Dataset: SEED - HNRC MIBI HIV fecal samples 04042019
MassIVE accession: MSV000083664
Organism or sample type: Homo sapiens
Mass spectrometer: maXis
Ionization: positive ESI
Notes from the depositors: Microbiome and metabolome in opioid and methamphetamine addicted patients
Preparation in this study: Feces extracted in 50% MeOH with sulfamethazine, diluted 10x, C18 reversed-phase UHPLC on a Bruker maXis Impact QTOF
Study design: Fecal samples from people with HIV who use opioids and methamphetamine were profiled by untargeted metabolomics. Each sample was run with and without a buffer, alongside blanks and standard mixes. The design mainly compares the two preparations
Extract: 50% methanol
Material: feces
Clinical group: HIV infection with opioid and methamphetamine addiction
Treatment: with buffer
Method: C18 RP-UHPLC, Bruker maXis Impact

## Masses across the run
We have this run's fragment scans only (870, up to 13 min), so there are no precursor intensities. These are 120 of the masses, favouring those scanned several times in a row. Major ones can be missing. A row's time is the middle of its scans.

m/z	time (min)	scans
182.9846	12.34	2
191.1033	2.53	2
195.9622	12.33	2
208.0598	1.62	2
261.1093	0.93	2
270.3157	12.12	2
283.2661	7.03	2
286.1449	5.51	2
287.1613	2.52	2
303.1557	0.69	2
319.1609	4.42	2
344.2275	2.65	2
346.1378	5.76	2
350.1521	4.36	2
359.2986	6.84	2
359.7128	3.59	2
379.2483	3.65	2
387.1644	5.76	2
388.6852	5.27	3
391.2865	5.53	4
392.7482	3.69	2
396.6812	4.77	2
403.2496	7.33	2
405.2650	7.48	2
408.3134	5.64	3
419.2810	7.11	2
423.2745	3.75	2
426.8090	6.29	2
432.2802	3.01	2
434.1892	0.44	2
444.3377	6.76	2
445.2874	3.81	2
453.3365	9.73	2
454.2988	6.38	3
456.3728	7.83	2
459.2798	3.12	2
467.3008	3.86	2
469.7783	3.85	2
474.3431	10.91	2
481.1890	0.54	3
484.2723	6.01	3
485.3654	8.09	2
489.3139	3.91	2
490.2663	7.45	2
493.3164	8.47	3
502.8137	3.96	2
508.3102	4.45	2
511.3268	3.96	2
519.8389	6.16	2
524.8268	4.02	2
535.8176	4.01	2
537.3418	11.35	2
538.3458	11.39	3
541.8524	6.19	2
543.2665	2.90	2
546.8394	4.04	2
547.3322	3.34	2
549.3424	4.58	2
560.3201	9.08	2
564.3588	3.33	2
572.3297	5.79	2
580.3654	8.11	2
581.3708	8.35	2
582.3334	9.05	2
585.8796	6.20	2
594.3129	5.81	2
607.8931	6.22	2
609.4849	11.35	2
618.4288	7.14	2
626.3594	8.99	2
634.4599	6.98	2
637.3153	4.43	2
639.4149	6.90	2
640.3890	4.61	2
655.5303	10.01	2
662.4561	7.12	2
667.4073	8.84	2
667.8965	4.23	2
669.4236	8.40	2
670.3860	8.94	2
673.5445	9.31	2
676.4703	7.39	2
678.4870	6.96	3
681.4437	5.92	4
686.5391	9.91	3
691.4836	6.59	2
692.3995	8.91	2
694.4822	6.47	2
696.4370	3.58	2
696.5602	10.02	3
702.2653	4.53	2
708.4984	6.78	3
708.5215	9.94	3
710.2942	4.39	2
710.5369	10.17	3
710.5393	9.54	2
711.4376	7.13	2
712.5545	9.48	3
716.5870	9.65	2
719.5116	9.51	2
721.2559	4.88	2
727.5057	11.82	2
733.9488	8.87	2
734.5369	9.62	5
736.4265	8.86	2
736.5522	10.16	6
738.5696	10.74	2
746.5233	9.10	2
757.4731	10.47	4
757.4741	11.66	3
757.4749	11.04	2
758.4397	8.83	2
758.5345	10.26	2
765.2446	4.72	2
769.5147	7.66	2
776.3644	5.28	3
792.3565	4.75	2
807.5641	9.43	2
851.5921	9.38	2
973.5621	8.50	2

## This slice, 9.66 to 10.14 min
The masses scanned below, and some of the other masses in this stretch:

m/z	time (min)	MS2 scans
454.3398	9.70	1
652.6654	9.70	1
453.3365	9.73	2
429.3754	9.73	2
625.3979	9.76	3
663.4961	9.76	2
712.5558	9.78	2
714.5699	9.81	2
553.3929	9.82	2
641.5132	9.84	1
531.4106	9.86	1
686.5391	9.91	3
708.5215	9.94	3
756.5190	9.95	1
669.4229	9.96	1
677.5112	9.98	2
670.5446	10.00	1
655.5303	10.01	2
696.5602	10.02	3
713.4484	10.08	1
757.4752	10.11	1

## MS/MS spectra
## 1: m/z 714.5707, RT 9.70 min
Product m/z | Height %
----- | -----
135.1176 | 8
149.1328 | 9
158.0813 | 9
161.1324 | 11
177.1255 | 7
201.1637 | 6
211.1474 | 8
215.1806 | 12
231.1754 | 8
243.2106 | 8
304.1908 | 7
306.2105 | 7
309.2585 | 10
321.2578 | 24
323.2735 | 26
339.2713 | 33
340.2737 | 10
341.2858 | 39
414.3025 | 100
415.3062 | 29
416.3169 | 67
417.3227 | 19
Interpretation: Tentative composition C44H76NO6+. Confidence 0.69.
Candidates for C44H75NO6 [M+H]+, with the chance of each: 0.08 CCCCCCCCC=CCCCCCCCC(=O)OC1CCC2(C)C(CCC3C2CC(O)C2(C)C(C(C)CCC(=O)NCC(=O)O)CCC32)C1 (in silico); 0.06 CCCCCCC(O)CC=CCCCCCCCC(=O)OC1CCC2(C)C(CCC3C2CCC2(C)C(C(C)CCC(=O)NCC(=O)O)CCC32)C1 (in silico); 0.86 other
Peak assignments: 416.3169: C26H42NO3+; 414.3025: C26H40NO3+; 341.2858: C24H37O+; 323.2735: C24H35+; 321.2578: C24H33+; 309.2585: C23H33+; 304.1908: C18H26NO3+; 243.2106: C18H27+; 231.1754: C16H23O+; 215.1806: C16H23+; 211.1474: C16H19+; 201.1637: C15H21+; 177.1255: C12H17O+; 161.1324: C12H17+; 158.0813: C7H12NO3+; 149.1328: C11H17+; 135.1176: C10H15+

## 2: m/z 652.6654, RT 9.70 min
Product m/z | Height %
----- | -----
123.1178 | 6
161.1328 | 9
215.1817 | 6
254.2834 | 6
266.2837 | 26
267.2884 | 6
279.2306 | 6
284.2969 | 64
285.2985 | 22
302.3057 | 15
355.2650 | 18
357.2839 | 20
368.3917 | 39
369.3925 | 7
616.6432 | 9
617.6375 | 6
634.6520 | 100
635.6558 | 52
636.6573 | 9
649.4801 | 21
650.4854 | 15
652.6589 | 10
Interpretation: Ion C42H86NO3+, likely [M+H]+ of C42H85NO3; structure open. Confidence 0.96. Class: Sphingolipids.
Peak assignments: 652.6589: C42H86NO3+ (precursor); 634.6520: C42H84NO2+ (H2O lost); 616.6432: C42H82NO+ (2 H2O lost); 368.3917: C24H50NO+; 302.3057: C18H40NO2+; 284.2969: C18H38NO+; 279.2306: C18H31O2+; 266.2837: C18H36N+; 254.2834: C17H36N+; 161.1328: C12H17+; 123.1178: C9H15+

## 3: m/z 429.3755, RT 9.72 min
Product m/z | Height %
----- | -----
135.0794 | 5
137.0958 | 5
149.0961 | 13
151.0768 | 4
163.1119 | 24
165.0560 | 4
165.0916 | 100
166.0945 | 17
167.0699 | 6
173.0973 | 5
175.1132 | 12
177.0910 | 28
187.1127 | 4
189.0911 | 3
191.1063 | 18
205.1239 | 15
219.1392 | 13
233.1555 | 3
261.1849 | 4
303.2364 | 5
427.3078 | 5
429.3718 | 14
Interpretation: Ion formula C29H49O2+; adduct and structure open. Confidence 0.94. Class: Prenol lipids. A better scan would help confirm this.
Peak assignments: 429.3718: C29H49O2+ (precursor); 219.1392: C14H19O2+; 205.1239: C13H17O2+; 191.1063: C12H15O2+; 187.1127: C13H15O+; 177.0910: C11H13O2+; 175.1132: C12H15O+; 173.0973: C12H13O+; 165.0916: C10H13O2+; 163.1119: C11H15O+; 151.0768: C9H11O2+; 149.0961: C10H13O+; 137.0958: C9H13O+; 135.0794: C9H11O+

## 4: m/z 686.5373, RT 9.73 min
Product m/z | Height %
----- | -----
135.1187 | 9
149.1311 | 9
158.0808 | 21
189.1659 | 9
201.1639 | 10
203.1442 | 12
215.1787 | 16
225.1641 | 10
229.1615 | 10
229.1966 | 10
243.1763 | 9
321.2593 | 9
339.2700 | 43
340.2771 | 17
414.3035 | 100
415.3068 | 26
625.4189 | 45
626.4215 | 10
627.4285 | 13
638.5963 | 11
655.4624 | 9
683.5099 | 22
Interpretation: Ion C42H72NO6+, likely [M+H]+ of C42H71NO6; structure open. Confidence 0.86. Class: Steroids and steroid derivatives.
Candidates for C42H71NO6 [M+H]+, with the chance of each: 0.48 CCCCCCC=CCCCCCCCC(=O)OC1CCC2(C)C(CCC3C2CC(O)C2(C)C(C(C)CCC(=O)NCC(=O)O)CCC32)C1; 0.04 CCCCCCC=CCCCCCCCC(=O)OC1CCC2(C)C(C1)CC(O)C1C2CCC2(C)C(C(C)CCC(=O)NCC(=O)O)CCC12 (in silico); 0.48 other
Peak assignments: 414.3035: C26H40NO3+; 339.2700: C24H35O+; 321.2593: C24H33+; 243.1763: C17H23O+; 229.1966: C17H25+; 225.1641: C17H21+; 215.1787: C16H23+; 203.1442: C14H19O+; 201.1639: C15H21+; 158.0808: C7H12NO3+; 149.1311: C11H17+

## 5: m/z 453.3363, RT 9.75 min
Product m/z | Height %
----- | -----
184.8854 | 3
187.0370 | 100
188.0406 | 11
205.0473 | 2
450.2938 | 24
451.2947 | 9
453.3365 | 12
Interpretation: Tentative composition C28H46NaO3+. Confidence 0.58.
Candidates for C28H46O3 [M+Na]+, with the chance of each: 0.11 Cc1c(O)cc2c(c1C=O)OC(C)(CCCC(C)CCCC(C)CCCC(C)C)CC2; 0.10 Cc1cc(O)c(C=O)c2c1OC(C)(CCCC(C)CCCC(C)CCCC(C)C)CC2; 0.06 CC(=O)c1c(O)ccc2c1OC(C)(CCCC(C)CCCC(C)CCCC(C)C)CC2; 0.04 CC(=O)c1cc2c(cc1O)OC(C)(CCCC(C)CCCC(C)CCCC(C)C)CC2; 0.69 other

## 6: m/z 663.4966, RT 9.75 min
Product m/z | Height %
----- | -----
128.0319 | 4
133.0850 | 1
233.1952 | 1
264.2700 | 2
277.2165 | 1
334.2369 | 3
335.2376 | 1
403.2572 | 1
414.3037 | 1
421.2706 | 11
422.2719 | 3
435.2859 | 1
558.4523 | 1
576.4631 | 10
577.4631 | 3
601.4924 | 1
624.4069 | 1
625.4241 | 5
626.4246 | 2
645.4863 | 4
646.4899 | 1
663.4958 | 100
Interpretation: [M+Na]+ of C36H68N2O7; a weak lead is Topostin D (D640), CCCCCCCCCCCCCC(CC(=O)NCC(=O)NC(CO)C(=O)O)OC(=O)CCCCCCCCCCCC(C)C or something close to it. Confidence 0.52. Class: Carboxylic acids and derivatives.
Peak assignments: 645.4863: C36H66N2NaO6+ (H2O lost); 601.4924: C35H66N2NaO4+ (CH2O3 lost); 435.2859: C22H40N2NaO5+; 421.2706: C21H38N2NaO5+; 403.2572: C21H36N2NaO4+; 277.2165: C18H29O2+; 264.2700: C18H34N+; 128.0319: C3H7NNaO3+

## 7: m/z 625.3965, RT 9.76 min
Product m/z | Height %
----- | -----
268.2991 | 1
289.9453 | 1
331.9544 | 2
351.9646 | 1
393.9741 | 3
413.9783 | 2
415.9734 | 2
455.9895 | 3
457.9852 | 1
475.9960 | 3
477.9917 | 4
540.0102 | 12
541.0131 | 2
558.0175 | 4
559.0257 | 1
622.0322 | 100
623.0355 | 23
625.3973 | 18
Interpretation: Ion formula C32H58NaO10+; adduct and structure open. Another ion of the same compound would help confirm this. Much of the strong signal is not assigned to this ion.

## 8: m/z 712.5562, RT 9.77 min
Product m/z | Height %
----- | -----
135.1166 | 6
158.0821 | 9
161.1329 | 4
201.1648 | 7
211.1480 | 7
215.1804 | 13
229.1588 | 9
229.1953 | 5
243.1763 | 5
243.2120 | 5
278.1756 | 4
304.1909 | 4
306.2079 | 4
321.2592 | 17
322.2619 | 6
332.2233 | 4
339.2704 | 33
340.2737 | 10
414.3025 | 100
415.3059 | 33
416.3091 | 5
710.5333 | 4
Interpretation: [M+H]+ of C44H73NO6; a weak lead is CCCCCC=CCC=CCCCCCCCC(=O)OC1CCC2(C)C(CCC3C2CC(O)C2(C)C(C(C)CCC(=O)NCC(=O)O)CCC32)C1 or something close to it. Confidence 0.59. Class: Steroids and steroid derivatives.
Peak assignments: 414.3025: C26H40NO3+; 339.2704: C24H35O+; 332.2233: C20H30NO3+; 321.2592: C24H33+; 306.2079: C18H28NO3+; 278.1756: C16H24NO3+; 243.2120: C18H27+; 243.1763: C17H23O+; 229.1953: C17H25+; 229.1588: C16H21O+; 215.1804: C16H23+; 211.1480: C16H19+; 201.1648: C15H21+; 161.1329: C12H17+; 158.0821: C7H12NO3+; 135.1166: C10H15+

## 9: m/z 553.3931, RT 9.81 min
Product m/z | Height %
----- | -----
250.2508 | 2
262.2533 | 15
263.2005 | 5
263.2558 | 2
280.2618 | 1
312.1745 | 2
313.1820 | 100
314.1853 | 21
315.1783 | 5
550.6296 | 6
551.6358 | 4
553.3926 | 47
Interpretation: Tentative composition C30H58NaO5S+. Confidence 0.71.
Candidates for C30H58O5S [M+Na]+, with the chance of each: 0.37 Didodecyl 3,3'-sulphinylbispropionate, CCCCCCCCCCCCOC(=O)CC[S+]([O-])CCC(=O)OCCCCCCCCCCCC; 0.63 other
Peak assignments: 553.3926: C30H58NaO5S+ (precursor); 263.2005: C17H27O2+

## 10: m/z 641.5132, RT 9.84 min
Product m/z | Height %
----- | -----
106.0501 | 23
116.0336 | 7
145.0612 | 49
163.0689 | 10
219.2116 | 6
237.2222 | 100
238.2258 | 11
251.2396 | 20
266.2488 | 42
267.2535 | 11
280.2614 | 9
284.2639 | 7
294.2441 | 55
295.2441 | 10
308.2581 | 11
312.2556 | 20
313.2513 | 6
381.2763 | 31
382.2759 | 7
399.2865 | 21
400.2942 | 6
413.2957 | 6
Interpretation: Elutes with scan 6, and together they fit one molecule, C36H68N2O7, as [M+Na]+ there and [M+H]+ here. The ion is then C36H69N2O7+.
Candidates for C36H68N2O7 [M+H]+, with the chance of each: 0.08 CC(C)CCCCCCCCCCCC(=O)OC(CCCCCCCCCCC(C)C)CC(=O)NCC(=O)NC(CO)C(=O)O; 0.08 Topostin D (D640), CCCCCCCCCCCCCC(CC(=O)NCC(=O)NC(CO)C(=O)O)OC(=O)CCCCCCCCCCCC(C)C; 0.04 NAGlySer 15:0/16:0, CCCCCCCCCCCCCCC(=O)OC(CCCCCCCC)CCCCCCC(=O)NCC(=O)NC(CO)C(=O)O; 0.80 other
Peak assignments: 399.2865: C21H39N2O5+; 382.2759: C18H40NO7+; 381.2763: C21H37N2O4+; 308.2581: C19H34NO2+; 295.2441: C22H31+; 294.2441: C18H32NO2+; 280.2614: C18H34NO+; 266.2488: C17H32NO+; 237.2222: C16H29O+; 219.2116: C16H27+; 145.0612: C5H9N2O3+; 116.0336: C4H6NO3+; 106.0501: C3H8NO3+

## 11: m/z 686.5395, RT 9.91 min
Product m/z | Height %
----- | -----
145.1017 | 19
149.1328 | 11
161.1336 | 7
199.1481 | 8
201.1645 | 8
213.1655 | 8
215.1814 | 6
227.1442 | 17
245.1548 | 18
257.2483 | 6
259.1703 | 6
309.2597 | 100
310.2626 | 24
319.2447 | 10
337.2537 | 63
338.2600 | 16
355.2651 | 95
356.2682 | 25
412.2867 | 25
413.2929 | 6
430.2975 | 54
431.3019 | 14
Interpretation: Ion C42H72NO6+, likely [M+H]+ of C42H71NO6; structure open. Confidence 0.98. Class: Steroids and steroid derivatives.
Candidates for C42H71NO6 [M+H]+, with the chance of each: 0.18 CCCCCCCCCCCCCCCC(=O)OC1CCC2(C)C(CCC3C2CC(=O)C2(C)C(C(C)CCC(=O)NCC(=O)O)CCC32)C1 (in silico); 0.82 other
Peak assignments: 430.2975: C26H40NO4+; 412.2867: C26H38NO3+; 355.2651: C24H35O2+; 337.2537: C24H33O+; 309.2597: C23H33+; 259.1703: C17H23O2+; 257.2483: C16H33O2+; 245.1548: C16H21O2+; 227.1442: C16H19O+; 213.1655: C16H21+; 201.1645: C15H21+; 199.1481: C15H19+; 161.1336: C12H17+; 149.1328: C11H17+; 145.1017: C11H13+

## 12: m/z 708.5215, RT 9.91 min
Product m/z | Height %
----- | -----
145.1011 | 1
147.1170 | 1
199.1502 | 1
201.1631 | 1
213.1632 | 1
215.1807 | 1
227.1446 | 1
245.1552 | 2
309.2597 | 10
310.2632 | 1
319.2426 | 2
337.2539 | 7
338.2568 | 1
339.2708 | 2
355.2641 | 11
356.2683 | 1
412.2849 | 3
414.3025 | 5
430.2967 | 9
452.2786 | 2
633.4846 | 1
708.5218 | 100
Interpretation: Elutes with scan 4, and together they fit one molecule, C42H71NO6, as [M+H]+ there and [M+Na]+ here. The ion is then C42H71NNaO6+.
Peak assignments: 708.5218: C42H71NNaO6+ (precursor); 633.4846: C40H66NaO4+ (C2H5NO2 lost); 452.2786: C26H39NNaO4+; 430.2967: C26H40NO4+; 414.3025: C26H40NO3+; 355.2641: C24H35O2+; 339.2708: C24H35O+; 337.2539: C24H33O+; 319.2426: C24H31+; 309.2597: C23H33+; 245.1552: C16H21O2+; 227.1446: C16H19O+; 215.1807: C16H23+; 147.1170: C11H15+; 145.1011: C11H13+

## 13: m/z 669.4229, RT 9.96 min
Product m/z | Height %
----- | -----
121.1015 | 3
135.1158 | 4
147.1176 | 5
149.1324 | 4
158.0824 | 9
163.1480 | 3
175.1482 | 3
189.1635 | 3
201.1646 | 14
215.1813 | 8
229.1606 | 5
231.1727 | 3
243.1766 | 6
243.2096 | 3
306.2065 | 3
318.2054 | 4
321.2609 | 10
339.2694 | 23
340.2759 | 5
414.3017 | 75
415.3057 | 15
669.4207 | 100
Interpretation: Ion formula C34H62NaO11+; adduct and structure open. Another ion of the same compound would help confirm this.

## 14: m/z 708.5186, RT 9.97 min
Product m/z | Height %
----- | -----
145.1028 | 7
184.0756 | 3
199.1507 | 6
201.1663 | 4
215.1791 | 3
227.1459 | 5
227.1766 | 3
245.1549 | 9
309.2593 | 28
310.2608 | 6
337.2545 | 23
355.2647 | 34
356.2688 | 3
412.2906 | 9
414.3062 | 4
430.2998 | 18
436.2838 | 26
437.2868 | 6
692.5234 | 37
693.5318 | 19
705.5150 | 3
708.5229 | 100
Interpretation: This mass peaks at the same time as that of scan 4, and together they fit one molecule, C42H71NO6, as [M+H]+ there and [M+Na]+ here. That would make the ion C42H71NNaO6+.
Peak assignments: 708.5229: C42H71NNaO6+ (precursor); 436.2838: C26H39NNaO3+; 355.2647: C24H35O2+; 337.2545: C24H33O+; 309.2593: C23H33+; 245.1549: C16H21O2+; 215.1791: C16H23+; 184.0756: C12H10NO+

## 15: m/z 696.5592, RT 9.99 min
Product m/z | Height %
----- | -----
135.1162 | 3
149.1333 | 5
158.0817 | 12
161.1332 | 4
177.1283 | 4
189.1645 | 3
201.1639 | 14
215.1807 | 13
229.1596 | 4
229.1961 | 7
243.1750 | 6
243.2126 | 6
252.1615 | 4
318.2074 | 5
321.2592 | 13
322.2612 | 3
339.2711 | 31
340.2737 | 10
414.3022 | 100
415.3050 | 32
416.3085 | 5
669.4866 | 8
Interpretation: Tentative composition C44H74NO5+. Another ion of the same compound would help confirm this. Confidence 0.61.
Peak assignments: 414.3022: C26H40NO3+; 339.2711: C24H35O+; 321.2592: C24H33+; 318.2074: C19H28NO3+; 243.2126: C18H27+; 243.1750: C17H23O+; 229.1961: C17H25+; 229.1596: C16H21O+; 215.1807: C16H23+; 201.1639: C15H21+; 158.0817: C7H12NO3+; 149.1333: C11H17+

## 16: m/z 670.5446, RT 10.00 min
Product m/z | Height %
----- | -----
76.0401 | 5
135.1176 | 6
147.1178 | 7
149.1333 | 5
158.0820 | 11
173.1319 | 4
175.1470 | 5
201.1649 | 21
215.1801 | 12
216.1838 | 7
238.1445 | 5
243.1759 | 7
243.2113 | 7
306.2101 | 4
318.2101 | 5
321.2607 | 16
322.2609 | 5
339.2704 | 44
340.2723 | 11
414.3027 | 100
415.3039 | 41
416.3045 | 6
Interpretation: [M+H-H2O]+ of C42H73NO6; a weak lead is CCCCCCCCCCCCCCCC(=O)OC1CCC2(C)C(CCC3C2CC(O)C2(C)C(C(C)CCC(=O)NCC(=O)O)CCC32)C1 or something close to it. Confidence 0.55.
Peak assignments: 414.3027: C26H40NO3+; 339.2704: C24H35O+; 322.2609: C16H36NO5+; 321.2607: C17H37O5+; 243.2113: C18H27+; 243.1759: C17H23O+; 238.1445: C13H20NO3+; 215.1801: C16H23+; 201.1649: C15H21+; 175.1470: C13H19+; 173.1319: C13H17+; 158.0820: C7H12NO3+; 149.1333: C11H17+; 147.1178: C11H15+; 135.1176: C10H15+; 76.0401: C2H6NO2+

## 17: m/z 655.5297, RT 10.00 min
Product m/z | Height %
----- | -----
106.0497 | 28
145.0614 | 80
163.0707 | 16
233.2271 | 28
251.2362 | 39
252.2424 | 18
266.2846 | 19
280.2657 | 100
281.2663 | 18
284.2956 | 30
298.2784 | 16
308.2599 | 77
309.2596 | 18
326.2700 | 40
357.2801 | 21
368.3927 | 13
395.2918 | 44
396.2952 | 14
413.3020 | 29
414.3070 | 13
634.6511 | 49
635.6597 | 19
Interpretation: Ion C37H71N2O7+, likely [M+H]+ of C37H70N2O7; structure open. A better scan would help confirm this. Confidence 0.93.
Peak assignments: 413.3020: C22H41N2O5+; 395.2918: C22H39N2O4+; 357.2801: C24H37O2+; 326.2700: C19H36NO3+; 309.2596: C23H33+; 308.2599: C19H34NO2+; 284.2956: C18H38NO+; 280.2657: C18H34NO+; 266.2846: C18H36N+; 251.2362: C17H31O+; 233.2271: C17H29+; 163.0707: C5H11N2O4+; 145.0614: C5H9N2O3+; 106.0497: C3H8NO3+

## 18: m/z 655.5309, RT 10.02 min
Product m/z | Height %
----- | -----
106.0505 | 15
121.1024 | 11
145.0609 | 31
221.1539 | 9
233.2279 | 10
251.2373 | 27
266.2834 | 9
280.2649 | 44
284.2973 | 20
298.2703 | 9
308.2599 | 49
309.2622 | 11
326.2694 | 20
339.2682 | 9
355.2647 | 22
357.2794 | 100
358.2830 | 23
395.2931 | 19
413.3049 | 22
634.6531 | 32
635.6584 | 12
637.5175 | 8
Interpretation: Ion C37H71N2O7+, likely [M+H]+ of C37H70N2O7; structure open. Confidence 0.96. Class: Carboxylic acids and derivatives.
Candidates for C37H70N2O7 [M+H]+, with the chance of each: 0.47 CC(C)CCCCCCCCCCCC(=O)OC(CCCCCCCCCCCC(C)C)CC(=O)NCC(=O)NC(CO)C(=O)O; 0.11 NAGlySer 15:0/17:0, CCCCCCCCCCCCCCC(=O)OC(CCCCCCCC)CCCCCCCC(=O)NCC(=O)NC(CO)C(=O)O; 0.42 other
Peak assignments: 637.5175: C37H69N2O6+ (H2O lost); 395.2931: C22H39N2O4+; 357.2794: C24H37O2+; 355.2647: C24H35O2+; 339.2682: C24H35O+; 326.2694: C19H36NO3+; 308.2599: C19H34NO2+; 284.2973: C18H38NO+; 280.2649: C18H34NO+; 266.2834: C18H36N+; 251.2373: C17H31O+; 233.2279: C17H29+; 221.1539: C14H21O2+; 145.0609: C5H9N2O3+; 121.1024: C9H13+; 106.0505: C3H8NO3+

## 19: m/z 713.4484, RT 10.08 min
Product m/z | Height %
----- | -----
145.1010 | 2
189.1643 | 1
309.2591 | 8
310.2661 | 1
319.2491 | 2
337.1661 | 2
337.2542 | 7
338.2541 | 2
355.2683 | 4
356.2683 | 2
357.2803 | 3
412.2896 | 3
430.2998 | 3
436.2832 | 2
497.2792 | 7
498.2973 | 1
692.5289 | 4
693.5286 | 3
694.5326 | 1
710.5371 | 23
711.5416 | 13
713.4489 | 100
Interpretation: Ion formula C36H66NaO12+; adduct and structure open. Another ion of the same compound would help confirm this.

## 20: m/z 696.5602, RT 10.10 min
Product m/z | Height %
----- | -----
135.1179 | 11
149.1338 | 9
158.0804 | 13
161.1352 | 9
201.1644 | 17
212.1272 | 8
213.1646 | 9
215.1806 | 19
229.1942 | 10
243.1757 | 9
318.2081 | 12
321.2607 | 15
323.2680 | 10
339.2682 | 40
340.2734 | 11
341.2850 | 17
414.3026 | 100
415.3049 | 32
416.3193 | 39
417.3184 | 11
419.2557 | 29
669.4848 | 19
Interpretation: Candidate ion formulas, none certain: C44H74NO5+ 0.17. By mass alone: 149.1338 C11H17+, 135.1179 C10H15+.

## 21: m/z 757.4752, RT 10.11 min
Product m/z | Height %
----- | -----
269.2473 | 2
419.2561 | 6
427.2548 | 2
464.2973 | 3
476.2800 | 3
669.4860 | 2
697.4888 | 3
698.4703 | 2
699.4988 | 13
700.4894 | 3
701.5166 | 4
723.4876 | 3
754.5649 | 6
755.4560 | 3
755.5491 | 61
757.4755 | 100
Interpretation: Tentative composition C44H71KNaO6+. Another ion of the same compound would help confirm this.

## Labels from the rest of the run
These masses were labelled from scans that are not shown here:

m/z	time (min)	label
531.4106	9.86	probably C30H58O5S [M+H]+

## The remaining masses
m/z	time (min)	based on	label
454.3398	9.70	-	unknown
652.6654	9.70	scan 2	probably C42H85NO3 [M+H]+
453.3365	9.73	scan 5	tentatively C28H46NaO3+
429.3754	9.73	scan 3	probably C29H49O2+
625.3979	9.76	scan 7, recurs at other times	probably C32H58NaO10+ (the spectrum may be mixed) (perhaps background, or a peak's tail)
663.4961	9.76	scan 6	tentatively Topostin D (D640) or an isomer, C36H68N2O7 [M+Na]+
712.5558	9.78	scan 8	tentatively CCCCCC=CCC=CCCCCCCCC(=O)OC1CCC2(C)C(CCC3C2CC(O)C2(C)C(C(C)CCC(=O)NCC(=O)O)CCC32)C1 or an isomer, C44H73NO6 [M+H]+
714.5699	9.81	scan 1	tentatively C44H76NO6+
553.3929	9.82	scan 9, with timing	probably [M+Na]+ of the molecule that gives 531.4106 (C30H58O5S)
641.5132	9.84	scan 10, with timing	probably [M+H]+ of the molecule that gives 663.4961 (tentatively Topostin D (D640) or an isomer)
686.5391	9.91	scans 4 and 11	probably C42H71NO6 [M+H]+
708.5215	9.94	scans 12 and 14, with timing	probably [M+Na]+ of the molecule that gives 686.5391 (C42H71NO6)
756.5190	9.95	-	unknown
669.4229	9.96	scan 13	probably C34H62NaO11+
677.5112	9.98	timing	probably [M+Na]+ of the molecule that gives 655.5303 (C37H70N2O7)
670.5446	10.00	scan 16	tentatively CCCCCCCCCCCCCCCC(=O)OC1CCC2(C)C(CCC3C2CC(O)C2(C)C(C(C)CCC(=O)NCC(=O)O)CCC32)C1 or an isomer, C42H73NO6 [M+H-H2O]+
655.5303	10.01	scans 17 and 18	probably C37H70N2O7 [M+H]+
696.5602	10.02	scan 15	tentatively C44H74NO5+
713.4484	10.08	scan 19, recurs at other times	probably C36H66NaO12+ (perhaps background, or a peak's tail)
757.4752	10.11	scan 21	tentatively C44H71KNaO6+

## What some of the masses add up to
- At 9.76 min, 2 masses probably come from one molecule, tentatively Topostin D (D640) or an isomer (C36H68N2O7): 663.4961 [M+Na]+ and 641.5132 [M+H]+.
- At 9.86 min, 2 masses probably come from one molecule, C30H58O5S: 531.4106 [M+H]+ and 553.3929 [M+Na]+.
- At 9.91 min, 2 masses probably come from one molecule, C42H71NO6: 686.5391 [M+H]+ and 708.5215 [M+Na]+.
- At 10.01 min, 2 masses probably come from one molecule, C37H70N2O7: 655.5303 [M+H]+ and 677.5112 [M+Na]+.